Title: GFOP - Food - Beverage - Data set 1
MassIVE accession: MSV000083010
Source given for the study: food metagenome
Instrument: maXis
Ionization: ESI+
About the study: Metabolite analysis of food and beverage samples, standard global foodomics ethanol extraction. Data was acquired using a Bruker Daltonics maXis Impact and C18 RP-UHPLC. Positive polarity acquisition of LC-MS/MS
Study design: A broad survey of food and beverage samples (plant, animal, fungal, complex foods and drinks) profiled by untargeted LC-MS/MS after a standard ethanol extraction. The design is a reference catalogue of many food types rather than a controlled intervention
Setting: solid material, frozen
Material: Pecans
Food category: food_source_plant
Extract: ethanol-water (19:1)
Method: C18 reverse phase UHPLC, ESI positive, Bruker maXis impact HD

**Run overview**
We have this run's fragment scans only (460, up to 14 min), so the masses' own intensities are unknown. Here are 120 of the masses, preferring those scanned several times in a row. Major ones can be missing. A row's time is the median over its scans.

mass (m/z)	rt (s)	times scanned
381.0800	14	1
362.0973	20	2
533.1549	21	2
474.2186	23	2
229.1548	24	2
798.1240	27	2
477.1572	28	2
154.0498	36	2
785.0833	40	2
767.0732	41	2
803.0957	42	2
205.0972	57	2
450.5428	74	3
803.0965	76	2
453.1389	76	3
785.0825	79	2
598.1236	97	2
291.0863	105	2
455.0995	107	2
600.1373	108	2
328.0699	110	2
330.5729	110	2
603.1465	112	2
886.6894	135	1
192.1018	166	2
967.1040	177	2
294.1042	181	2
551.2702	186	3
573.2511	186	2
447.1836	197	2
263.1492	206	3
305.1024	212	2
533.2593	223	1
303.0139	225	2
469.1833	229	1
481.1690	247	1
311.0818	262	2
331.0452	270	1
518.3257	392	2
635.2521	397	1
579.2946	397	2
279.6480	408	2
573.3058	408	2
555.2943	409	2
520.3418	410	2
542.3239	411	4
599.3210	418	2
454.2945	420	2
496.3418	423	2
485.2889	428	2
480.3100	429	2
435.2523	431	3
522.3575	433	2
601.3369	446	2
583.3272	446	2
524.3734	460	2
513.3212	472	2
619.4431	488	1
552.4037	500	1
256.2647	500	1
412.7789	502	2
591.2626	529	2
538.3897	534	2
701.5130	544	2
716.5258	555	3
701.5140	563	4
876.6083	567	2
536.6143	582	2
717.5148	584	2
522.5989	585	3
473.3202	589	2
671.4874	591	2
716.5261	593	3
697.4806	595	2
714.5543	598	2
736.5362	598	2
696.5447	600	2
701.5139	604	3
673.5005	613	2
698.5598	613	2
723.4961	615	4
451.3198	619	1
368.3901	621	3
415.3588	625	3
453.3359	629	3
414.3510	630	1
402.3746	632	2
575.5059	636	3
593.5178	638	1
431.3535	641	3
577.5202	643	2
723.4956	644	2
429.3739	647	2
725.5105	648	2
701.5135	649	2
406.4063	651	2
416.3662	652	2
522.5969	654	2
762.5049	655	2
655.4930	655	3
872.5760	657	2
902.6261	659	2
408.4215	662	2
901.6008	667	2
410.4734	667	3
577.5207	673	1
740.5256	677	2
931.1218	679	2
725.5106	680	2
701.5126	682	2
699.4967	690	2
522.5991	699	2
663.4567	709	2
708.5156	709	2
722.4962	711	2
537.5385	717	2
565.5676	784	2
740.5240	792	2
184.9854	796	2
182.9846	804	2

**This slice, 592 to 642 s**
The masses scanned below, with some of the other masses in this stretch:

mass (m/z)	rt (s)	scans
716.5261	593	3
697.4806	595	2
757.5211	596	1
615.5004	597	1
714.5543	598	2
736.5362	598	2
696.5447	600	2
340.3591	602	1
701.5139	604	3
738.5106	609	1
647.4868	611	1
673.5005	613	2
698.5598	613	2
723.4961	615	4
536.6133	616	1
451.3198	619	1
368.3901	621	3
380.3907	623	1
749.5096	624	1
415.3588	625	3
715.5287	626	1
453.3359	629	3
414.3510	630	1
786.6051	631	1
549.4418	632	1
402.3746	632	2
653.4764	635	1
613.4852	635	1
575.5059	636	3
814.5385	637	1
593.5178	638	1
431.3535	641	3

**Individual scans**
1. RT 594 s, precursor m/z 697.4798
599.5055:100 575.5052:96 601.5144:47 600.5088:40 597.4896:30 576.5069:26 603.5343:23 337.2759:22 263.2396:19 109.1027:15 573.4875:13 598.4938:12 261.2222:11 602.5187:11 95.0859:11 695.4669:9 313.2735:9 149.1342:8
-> A weak lead: PA 36:4, C39H69O8P, [M+H]+.
Fragment ions: m/z 95.0859 C7H11+ | m/z 261.2222 C18H29O+ | m/z 313.2735 C19H37O3+ | m/z 337.2759 C21H37O3+ | m/z 573.4875 C37H65O4+ | m/z 575.5052 C37H67O4+ | m/z 597.4896 C39H65O4+ | m/z 599.5055 C39H67O4+ loss of H3PO4

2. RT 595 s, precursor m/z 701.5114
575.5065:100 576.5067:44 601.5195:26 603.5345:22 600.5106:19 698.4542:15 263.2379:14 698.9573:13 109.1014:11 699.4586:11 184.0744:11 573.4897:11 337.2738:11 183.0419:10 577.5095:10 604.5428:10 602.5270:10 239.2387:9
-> Tentatively CCCCCC=CCC=CCCCCCCCC(=O)OCC(COP(=O)(O)OCC)OC(=O)CCCCCCCCCCCCCCC or a related isomer (C39H73O8P, [M+H]+). Class: Glycerophospholipids.
Fragment ions: m/z 109.1014 C8H13+ | m/z 183.0419 C5H12O5P+ | m/z 239.2387 C16H31O+ | m/z 263.2379 C18H31O+ | m/z 337.2738 C21H37O3+ | m/z 573.4897 C37H65O4+ | m/z 575.5065 C37H67O4+ | m/z 600.5106 C39H68O4+• | m/z 601.5195 C39H69O4+ | m/z 602.5270 C39H70O4+• | m/z 603.5345 C39H71O4+ loss of H3PO4 | m/z 604.5428 C39H72O4+•

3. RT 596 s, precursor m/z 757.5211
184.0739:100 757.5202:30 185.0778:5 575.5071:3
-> Best ion formula, uncertain: C41H75NO9P+. Class: Glycerophospholipids. What was isolated is the M+1 isotope of that ion.

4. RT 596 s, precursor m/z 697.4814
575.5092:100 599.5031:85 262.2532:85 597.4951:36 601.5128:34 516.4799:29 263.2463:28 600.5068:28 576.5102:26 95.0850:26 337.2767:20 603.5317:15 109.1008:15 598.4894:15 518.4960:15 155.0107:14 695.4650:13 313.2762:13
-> The ion is C39H70O8P+. A better scan would help confirm this.

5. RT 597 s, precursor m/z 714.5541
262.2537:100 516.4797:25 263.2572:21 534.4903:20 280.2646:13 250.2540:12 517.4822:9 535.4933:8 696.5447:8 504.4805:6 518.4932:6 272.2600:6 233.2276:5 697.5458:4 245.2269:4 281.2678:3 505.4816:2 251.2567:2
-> A weak lead: HexCer 34:2;O3, C40H75NO9, [M+H]+.
Fragment ions: m/z 233.2276 C17H29+ | m/z 250.2540 C17H32N+ | m/z 262.2537 C18H32N+ | m/z 272.2600 C16H34NO2+ | m/z 280.2646 C18H34NO+ | m/z 504.4805 C33H62NO2+ | m/z 516.4797 C34H62NO2+ | m/z 518.4932 C34H64NO2+ | m/z 534.4903 C34H64NO3+ | m/z 696.5447 C40H74NO8+ loss of H2O

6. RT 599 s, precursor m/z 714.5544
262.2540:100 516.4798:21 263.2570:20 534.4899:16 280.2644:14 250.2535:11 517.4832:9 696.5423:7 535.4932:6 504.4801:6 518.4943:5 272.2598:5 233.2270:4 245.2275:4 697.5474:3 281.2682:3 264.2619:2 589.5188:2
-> A weak lead: HexCer 34:2;O3, C40H75NO9, [M+H]+.
Fragment ions: m/z 233.2270 C17H29+ | m/z 250.2535 C17H32N+ | m/z 262.2540 C18H32N+ | m/z 272.2598 C16H34NO2+ | m/z 280.2644 C18H34NO+ | m/z 504.4801 C33H62NO2+ | m/z 516.4798 C34H62NO2+ | m/z 518.4943 C34H64NO2+ | m/z 534.4899 C34H64NO3+ | m/z 696.5423 C40H74NO8+ loss of H2O

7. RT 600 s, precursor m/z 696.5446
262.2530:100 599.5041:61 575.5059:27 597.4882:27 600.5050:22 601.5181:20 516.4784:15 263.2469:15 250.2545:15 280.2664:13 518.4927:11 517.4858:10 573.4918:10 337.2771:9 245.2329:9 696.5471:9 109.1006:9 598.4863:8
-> Appears at about the same time as scan 5, and together they fit one molecule, C40H75NO9, as [M+H]+ there and [M+H-H2O]+ here. From this scan alone: A weak lead: HexCer 34:3;O2, C40H73NO8, [M+H]+.
Fragment ions: m/z 109.1006 C8H13+ | m/z 250.2545 C17H32N+ | m/z 262.2530 C18H32N+ | m/z 516.4784 C34H62NO2+ | m/z 518.4927 C34H64NO2+ | m/z 573.4918 C37H65O4+ | m/z 575.5059 C37H67O4+ | m/z 597.4882 C39H65O4+ | m/z 598.4863 C38H64NO4+ | m/z 599.5041 C39H67O4+ | m/z 601.5181 C39H69O4+ loss of CH5NO4 | m/z 696.5471 C40H74NO8+ precursor

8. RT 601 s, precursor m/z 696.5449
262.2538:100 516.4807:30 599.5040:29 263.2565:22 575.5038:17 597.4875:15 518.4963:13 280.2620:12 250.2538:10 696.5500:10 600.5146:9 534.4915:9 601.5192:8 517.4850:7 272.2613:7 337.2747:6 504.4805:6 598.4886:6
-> Elutes with scan 5, and together they fit one molecule, C40H75NO9, as [M+H]+ there and [M+H-H2O]+ here. Going by this scan only: A weak lead: HexCer 34:3;O2, C40H73NO8, [M+H]+.
Fragment ions: m/z 250.2538 C17H32N+ | m/z 262.2538 C18H32N+ | m/z 280.2620 C18H34NO+ | m/z 337.2747 C21H37O3+ | m/z 504.4805 C33H62NO2+ | m/z 516.4807 C34H62NO2+ | m/z 518.4963 C34H64NO2+ | m/z 534.4915 C34H64NO3+ | m/z 575.5038 C37H67O4+ | m/z 597.4875 C39H65O4+ | m/z 599.5040 C39H67O4+ | m/z 601.5192 C39H69O4+ loss of CH5NO4

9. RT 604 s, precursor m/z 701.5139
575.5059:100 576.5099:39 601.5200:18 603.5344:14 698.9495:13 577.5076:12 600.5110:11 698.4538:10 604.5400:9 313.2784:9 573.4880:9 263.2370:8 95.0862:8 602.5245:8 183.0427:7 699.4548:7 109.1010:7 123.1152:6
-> Tentatively CCCCCC=CCC=CCCCCCCCC(=O)OCC(COP(=O)(O)OCC)OC(=O)CCCCCCCCCCCCCCC or a related isomer (C39H73O8P, [M+H]+). Class: Glycerophospholipids.
Fragment ions: m/z 95.0862 C7H11+ | m/z 109.1010 C8H13+ | m/z 183.0427 C5H12O5P+ | m/z 263.2370 C18H31O+ | m/z 573.4880 C37H65O4+ | m/z 575.5059 C37H67O4+ | m/z 600.5110 C39H68O4+• | m/z 601.5200 C39H69O4+ | m/z 603.5344 C39H71O4+ loss of H3PO4

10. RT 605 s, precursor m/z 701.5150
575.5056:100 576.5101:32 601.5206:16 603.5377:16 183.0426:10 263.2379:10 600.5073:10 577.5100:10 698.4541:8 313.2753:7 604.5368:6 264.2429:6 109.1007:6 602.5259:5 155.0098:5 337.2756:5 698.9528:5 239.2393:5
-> Tentatively CCCCCC=CCC=CCCCCCCCC(=O)OCC(COP(=O)(O)OCC)OC(=O)CCCCCCCCCCCCCCC or a related isomer (C39H73O8P, [M+H]+). Class: Glycerophospholipids.
Fragment ions: m/z 109.1007 C8H13+ | m/z 155.0098 C3H8O5P+ | m/z 183.0426 C5H12O5P+ | m/z 263.2379 C18H31O+ | m/z 313.2753 C19H37O3+ | m/z 337.2756 C21H37O3+ | m/z 575.5056 C37H67O4+ | m/z 601.5206 C39H69O4+ | m/z 603.5377 C39H71O4+ loss of H3PO4

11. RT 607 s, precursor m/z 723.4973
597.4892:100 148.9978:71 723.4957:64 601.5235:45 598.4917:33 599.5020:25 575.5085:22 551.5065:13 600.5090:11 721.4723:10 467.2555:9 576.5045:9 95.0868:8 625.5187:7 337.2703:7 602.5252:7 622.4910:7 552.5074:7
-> Tentatively CCCCCC=CCC=CCCCCCCCC(=O)OCC(COP(=O)(O)OCC)OC(=O)CCCCCCCCCCCCCCC or a related isomer (C39H73O8P, [M+Na]+). Another ion of the same compound would help confirm this.
Fragment ions: m/z 95.0868 C7H11+ | m/z 148.9978 C2H7NaO4P+ | m/z 337.2703 C19H38NaO3+ | m/z 467.2555 C23H41NaO6P+ | m/z 551.5065 C35H67O4+ | m/z 599.5020 C37H68NaO4+ | m/z 625.5187 C39H70NaO4+ loss of H3PO4 | m/z 723.4957 C39H73NaO8P+ precursor

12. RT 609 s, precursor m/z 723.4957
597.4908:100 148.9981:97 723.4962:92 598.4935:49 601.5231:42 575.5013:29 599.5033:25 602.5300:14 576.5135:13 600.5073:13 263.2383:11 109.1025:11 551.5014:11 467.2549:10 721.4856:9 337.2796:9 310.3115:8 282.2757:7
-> Likely formula C39H73O8P ([M+Na]+, ion C39H73NaO8P+). Another ion of the same compound would help confirm this.
Fragment ions: m/z 148.9981 C2H7NaO4P+ | m/z 263.2383 C18H31O+ | m/z 467.2549 C23H41NaO6P+ | m/z 599.5033 C37H68NaO4+ | m/z 723.4962 C39H73NaO8P+ precursor

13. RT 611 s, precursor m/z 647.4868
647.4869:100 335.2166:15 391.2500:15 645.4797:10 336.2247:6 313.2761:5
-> Best ion formula, uncertain: C37H68NaO7+. A better scan would help confirm this.

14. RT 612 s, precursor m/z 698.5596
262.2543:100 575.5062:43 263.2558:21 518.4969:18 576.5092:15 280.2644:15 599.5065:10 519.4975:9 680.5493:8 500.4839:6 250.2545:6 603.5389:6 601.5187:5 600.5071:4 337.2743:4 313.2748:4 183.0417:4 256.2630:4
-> A weak lead: HexCer 34:2;O2, C40H75NO8, [M+H]+.
Fragment ions: m/z 250.2545 C17H32N+ | m/z 262.2543 C18H32N+ | m/z 280.2644 C18H34NO+ | m/z 313.2748 C19H37O3+ | m/z 337.2743 C21H37O3+ | m/z 500.4839 C34H62NO+ | m/z 518.4969 C34H64NO2+ | m/z 575.5062 C37H67O4+ | m/z 599.5065 C39H67O4+ | m/z 601.5187 C39H69O4+ | m/z 603.5389 C39H71O4+ loss of CH5NO4 | m/z 680.5493 C40H74NO7+ loss of H2O

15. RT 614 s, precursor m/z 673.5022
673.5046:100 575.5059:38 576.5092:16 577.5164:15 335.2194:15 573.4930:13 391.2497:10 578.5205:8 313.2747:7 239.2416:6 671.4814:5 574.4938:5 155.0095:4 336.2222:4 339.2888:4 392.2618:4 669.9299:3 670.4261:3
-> Best ion formula, uncertain: C39H70NaO7+.
Fragment ions: m/z 313.2747 C19H37O3+ | m/z 335.2194 C18H32NaO4+ | m/z 391.2497 C23H35O5+ | m/z 673.5046 C39H70NaO7+ precursor

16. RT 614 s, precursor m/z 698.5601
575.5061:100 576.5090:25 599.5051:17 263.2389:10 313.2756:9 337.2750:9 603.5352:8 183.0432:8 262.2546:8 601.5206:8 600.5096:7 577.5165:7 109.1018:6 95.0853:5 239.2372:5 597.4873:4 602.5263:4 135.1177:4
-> Best ion formula, uncertain: C40H76NO8+.
Fragment ions: m/z 95.0853 C7H11+ | m/z 109.1018 C8H13+ | m/z 183.0432 C12H7O2+ | m/z 239.2372 C16H31O+ | m/z 262.2546 C18H32N+ | m/z 263.2389 C18H31O+ | m/z 313.2756 C19H37O3+ | m/z 337.2750 C21H37O3+ | m/z 575.5061 C37H67O4+ | m/z 577.5165 C37H69O4+ | m/z 599.5051 C39H67O4+ | m/z 601.5206 C39H69O4+ | m/z 603.5352 C39H71O4+ loss of CH5NO4

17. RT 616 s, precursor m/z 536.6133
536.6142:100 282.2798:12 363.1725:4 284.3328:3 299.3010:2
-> Best ion formula, uncertain: C37H78N+.

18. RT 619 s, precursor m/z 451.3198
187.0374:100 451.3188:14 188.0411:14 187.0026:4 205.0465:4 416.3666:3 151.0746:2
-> The ion is C28H44NaO3+. Class: Prenol lipids. Another ion of the same compound would help confirm this.
Fragment ions: m/z 187.0374 C9H8NaO3+ | m/z 451.3188 C28H44NaO3+ precursor

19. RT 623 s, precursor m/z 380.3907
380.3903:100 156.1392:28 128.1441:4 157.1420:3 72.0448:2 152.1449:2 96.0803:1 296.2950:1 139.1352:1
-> The ion is C25H50NO+.
Fragment ions: m/z 72.0448 C3H6NO+ | m/z 96.0803 C6H10N+ | m/z 128.1441 C8H18N+ | m/z 156.1392 C9H18NO+ | m/z 296.2950 C19H38NO+ loss of C6H12 | m/z 380.3903 C25H50NO+ precursor

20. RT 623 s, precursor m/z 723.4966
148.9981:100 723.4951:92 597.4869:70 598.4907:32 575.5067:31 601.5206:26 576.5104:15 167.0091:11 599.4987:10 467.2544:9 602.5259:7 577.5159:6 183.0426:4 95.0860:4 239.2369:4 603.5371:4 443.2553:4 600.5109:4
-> Tentatively CCCCCC=CCC=CCCCCCCCC(=O)OCC(COP(=O)(O)OCC)OC(=O)CCCCCCCCCCCCCCC or a related isomer (C39H73O8P, [M+Na]+). Class: Glycerophospholipids.
Fragment ions: m/z 148.9981 C2H7NaO4P+ | m/z 167.0091 C2H9NaO5P+ | m/z 467.2544 C23H41NaO6P+ | m/z 575.5067 C37H67O4+ | m/z 599.4987 C37H68NaO4+ | m/z 601.5206 C37H70NaO4+ | m/z 723.4951 C39H73NaO8P+ precursor

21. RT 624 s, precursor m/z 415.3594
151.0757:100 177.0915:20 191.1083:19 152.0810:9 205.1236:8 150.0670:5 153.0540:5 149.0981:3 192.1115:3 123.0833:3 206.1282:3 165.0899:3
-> Likely formula C28H46O2 ([M+H]+, ion C28H47O2+). Class: Prenol lipids.
Fragment ions: m/z 151.0757 C9H11O2+ | m/z 177.0915 C11H13O2+ | m/z 191.1083 C12H15O2+ | m/z 205.1236 C13H17O2+
Possible structures for C28H46O2 [M+H]+ (probability): 0.28 CC(C)=CCCC(C)CCCC(C)CCCC1(C)CCc2cc(O)c(C)c(C)c2O1 | 0.13 CC(C)=CCCC(C)CCCC(C)CCCC1(C)CCc2c(C)c(O)cc(C)c2O1 | 0.59 something else

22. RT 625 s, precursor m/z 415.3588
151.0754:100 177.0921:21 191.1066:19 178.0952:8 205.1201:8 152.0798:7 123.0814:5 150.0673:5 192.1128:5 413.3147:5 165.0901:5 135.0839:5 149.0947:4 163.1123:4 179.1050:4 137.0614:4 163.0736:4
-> Best ion formula, uncertain: C28H47O2+. Class: Prenol lipids.
Fragment ions: m/z 123.0814 C8H11O+ | m/z 151.0754 C9H11O2+ | m/z 165.0901 C10H13O2+ | m/z 177.0921 C11H13O2+ | m/z 191.1066 C12H15O2+
Possible structures for C28H46O2 [M+H]+ (probability): 0.28 CC(C)=CCCC(C)CCCC(C)CCCC1(C)CCc2cc(O)c(C)c(C)c2O1 | 0.13 CC(C)=CCCC(C)CCCC(C)CCCC1(C)CCc2c(C)c(O)cc(C)c2O1 | 0.59 something else

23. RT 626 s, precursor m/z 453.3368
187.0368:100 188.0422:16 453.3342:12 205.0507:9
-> Best ion formula, uncertain: C28H46NaO3+.
Fragment ions: m/z 187.0368 C9H8NaO3+ | m/z 453.3342 C28H46NaO3+ precursor
Possible structures for C28H46O3 [M+Na]+ (probability): 0.11 Cc1c(O)cc2c(c1C=O)OC(C)(CCCC(C)CCCC(C)CCCC(C)C)CC2 | 0.10 Cc1cc(O)c(C=O)c2c1OC(C)(CCCC(C)CCCC(C)CCCC(C)C)CC2 | 0.06 CC(=O)c1c(O)ccc2c1OC(C)(CCCC(C)CCCC(C)CCCC(C)C)CC2 | 0.04 CC(=O)c1cc2c(cc1O)OC(C)(CCCC(C)CCCC(C)CCCC(C)C)CC2 | 0.69 something else

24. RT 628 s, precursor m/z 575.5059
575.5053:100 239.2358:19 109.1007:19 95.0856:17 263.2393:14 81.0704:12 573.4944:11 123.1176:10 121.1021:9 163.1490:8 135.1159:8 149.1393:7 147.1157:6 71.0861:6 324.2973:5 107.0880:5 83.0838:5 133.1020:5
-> Best ion formula, uncertain: C37H67O4+.
Fragment ions: m/z 71.0861 C5H11+ | m/z 81.0704 C6H9+ | m/z 95.0856 C7H11+ | m/z 109.1007 C8H13+ | m/z 121.1021 C9H13+ | m/z 123.1176 C9H15+ | m/z 133.1020 C10H13+ | m/z 135.1159 C10H15+ | m/z 163.1490 C12H19+ | m/z 239.2358 C16H31O+ | m/z 575.5053 C37H67O4+ precursor

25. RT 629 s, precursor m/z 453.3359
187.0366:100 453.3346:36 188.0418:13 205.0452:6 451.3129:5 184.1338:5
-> Best ion formula, uncertain: C28H46NaO3+.
Fragment ions: m/z 187.0366 C9H8NaO3+ | m/z 453.3346 C28H46NaO3+ precursor
Possible structures for C28H46O3 [M+Na]+ (probability): 0.11 Cc1c(O)cc2c(c1C=O)OC(C)(CCCC(C)CCCC(C)CCCC(C)C)CC2 | 0.10 Cc1cc(O)c(C=O)c2c1OC(C)(CCCC(C)CCCC(C)CCCC(C)C)CC2 | 0.06 CC(=O)c1c(O)ccc2c1OC(C)(CCCC(C)CCCC(C)CCCC(C)C)CC2 | 0.04 CC(=O)c1cc2c(cc1O)OC(C)(CCCC(C)CCCC(C)CCCC(C)C)CC2 | 0.69 something else

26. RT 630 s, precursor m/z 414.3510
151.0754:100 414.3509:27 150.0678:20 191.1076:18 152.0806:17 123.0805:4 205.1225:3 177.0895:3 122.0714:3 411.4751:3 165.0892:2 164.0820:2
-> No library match. Candidate ion formulas, none certain: C24H49NO2P+, score 0.15.

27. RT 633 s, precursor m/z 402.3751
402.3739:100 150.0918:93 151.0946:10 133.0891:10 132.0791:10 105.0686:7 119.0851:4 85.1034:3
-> Best ion formula, uncertain: C27H48NO+.
Fragment ions: m/z 119.0851 C9H11+ | m/z 133.0891 C9H11N+• | m/z 150.0918 C9H12NO+ | m/z 402.3739 C27H48NO+ precursor

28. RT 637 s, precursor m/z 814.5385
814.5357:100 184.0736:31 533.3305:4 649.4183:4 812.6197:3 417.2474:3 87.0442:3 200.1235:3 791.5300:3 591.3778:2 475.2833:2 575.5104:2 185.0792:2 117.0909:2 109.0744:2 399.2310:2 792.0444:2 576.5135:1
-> The ion is C45H78NNaO8P+. Class: Glycerophospholipids. Another ion of the same compound would help confirm this.
Fragment ions: m/z 87.0442 C4H7O2+ | m/z 117.0909 C6H13O2+ | m/z 649.4183 C35H63NaO7P+ | m/z 814.5357 C45H78NNaO8P+ precursor

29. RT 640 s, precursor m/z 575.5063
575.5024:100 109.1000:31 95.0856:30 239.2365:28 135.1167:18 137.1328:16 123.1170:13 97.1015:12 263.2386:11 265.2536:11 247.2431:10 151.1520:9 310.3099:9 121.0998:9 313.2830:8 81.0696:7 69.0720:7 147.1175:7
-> The ion is C37H67O4+. A better scan would help confirm this.
Fragment ions: m/z 81.0696 C6H9+ | m/z 95.0856 C7H11+ | m/z 97.1015 C7H13+ | m/z 123.1170 C9H15+ | m/z 135.1167 C10H15+ | m/z 137.1328 C10H17+ | m/z 147.1175 C11H15+ | m/z 239.2365 C16H31O+ | m/z 247.2431 C18H31+ | m/z 263.2386 C18H31O+ | m/z 265.2536 C18H33O+

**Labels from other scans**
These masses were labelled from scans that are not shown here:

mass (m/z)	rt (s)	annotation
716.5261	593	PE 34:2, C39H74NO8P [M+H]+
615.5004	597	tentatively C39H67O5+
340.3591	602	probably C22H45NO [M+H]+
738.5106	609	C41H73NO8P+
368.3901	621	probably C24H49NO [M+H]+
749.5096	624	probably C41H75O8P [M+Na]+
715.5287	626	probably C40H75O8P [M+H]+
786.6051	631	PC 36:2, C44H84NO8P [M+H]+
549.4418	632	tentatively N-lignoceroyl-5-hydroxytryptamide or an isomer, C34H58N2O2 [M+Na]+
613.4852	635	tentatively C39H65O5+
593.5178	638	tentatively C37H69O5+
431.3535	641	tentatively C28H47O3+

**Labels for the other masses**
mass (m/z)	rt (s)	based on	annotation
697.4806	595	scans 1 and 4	tentatively PA 36:4, C39H69O8P [M+H]+
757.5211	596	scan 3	perhaps an isotope peak of C41H75NO9P+
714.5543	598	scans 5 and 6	tentatively HexCer 34:2;O3, C40H75NO9 [M+H]+
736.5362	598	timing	probably [M+Na]+ of the molecule that gives 714.5543 (tentatively HexCer 34:2;O3)
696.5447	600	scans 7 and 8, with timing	tentatively HexCer 34:3;O2, C40H73NO8 [M+H]+, though it may just be [M+H-H2O]+ of the molecule that gives 714.5543 (tentatively HexCer 34:2;O3)
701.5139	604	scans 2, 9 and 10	tentatively CCCCCC=CCC=CCCCCCCCC(=O)OCC(COP(=O)(O)OCC)OC(=O)CCCCCCCCCCCCCCC or an isomer, C39H73O8P [M+H]+
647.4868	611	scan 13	tentatively C37H68NaO7+
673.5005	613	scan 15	tentatively C39H70NaO7+
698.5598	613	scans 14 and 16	tentatively HexCer 34:2;O2, C40H75NO8 [M+H]+
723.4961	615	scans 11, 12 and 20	tentatively CCCCCC=CCC=CCCCCCCCC(=O)OCC(COP(=O)(O)OCC)OC(=O)CCCCCCCCCCCCCCC or an isomer, C39H73O8P [M+Na]+
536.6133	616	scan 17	tentatively C37H78N+
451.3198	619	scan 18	probably C28H44NaO3+
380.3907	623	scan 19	C25H50NO+
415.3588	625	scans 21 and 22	probably C28H46O2 [M+H]+
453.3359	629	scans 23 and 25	tentatively C28H46NaO3+
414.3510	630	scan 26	unknown
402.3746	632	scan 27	tentatively C27H48NO+
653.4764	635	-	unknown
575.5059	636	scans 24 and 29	tentatively C37H67O4+
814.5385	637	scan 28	probably C45H78NNaO8P+

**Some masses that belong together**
- At 598 s, 2 masses probably come from one molecule, tentatively HexCer 34:2;O3 (C40H75NO9): 714.5543 [M+H]+ and 736.5362 [M+Na]+.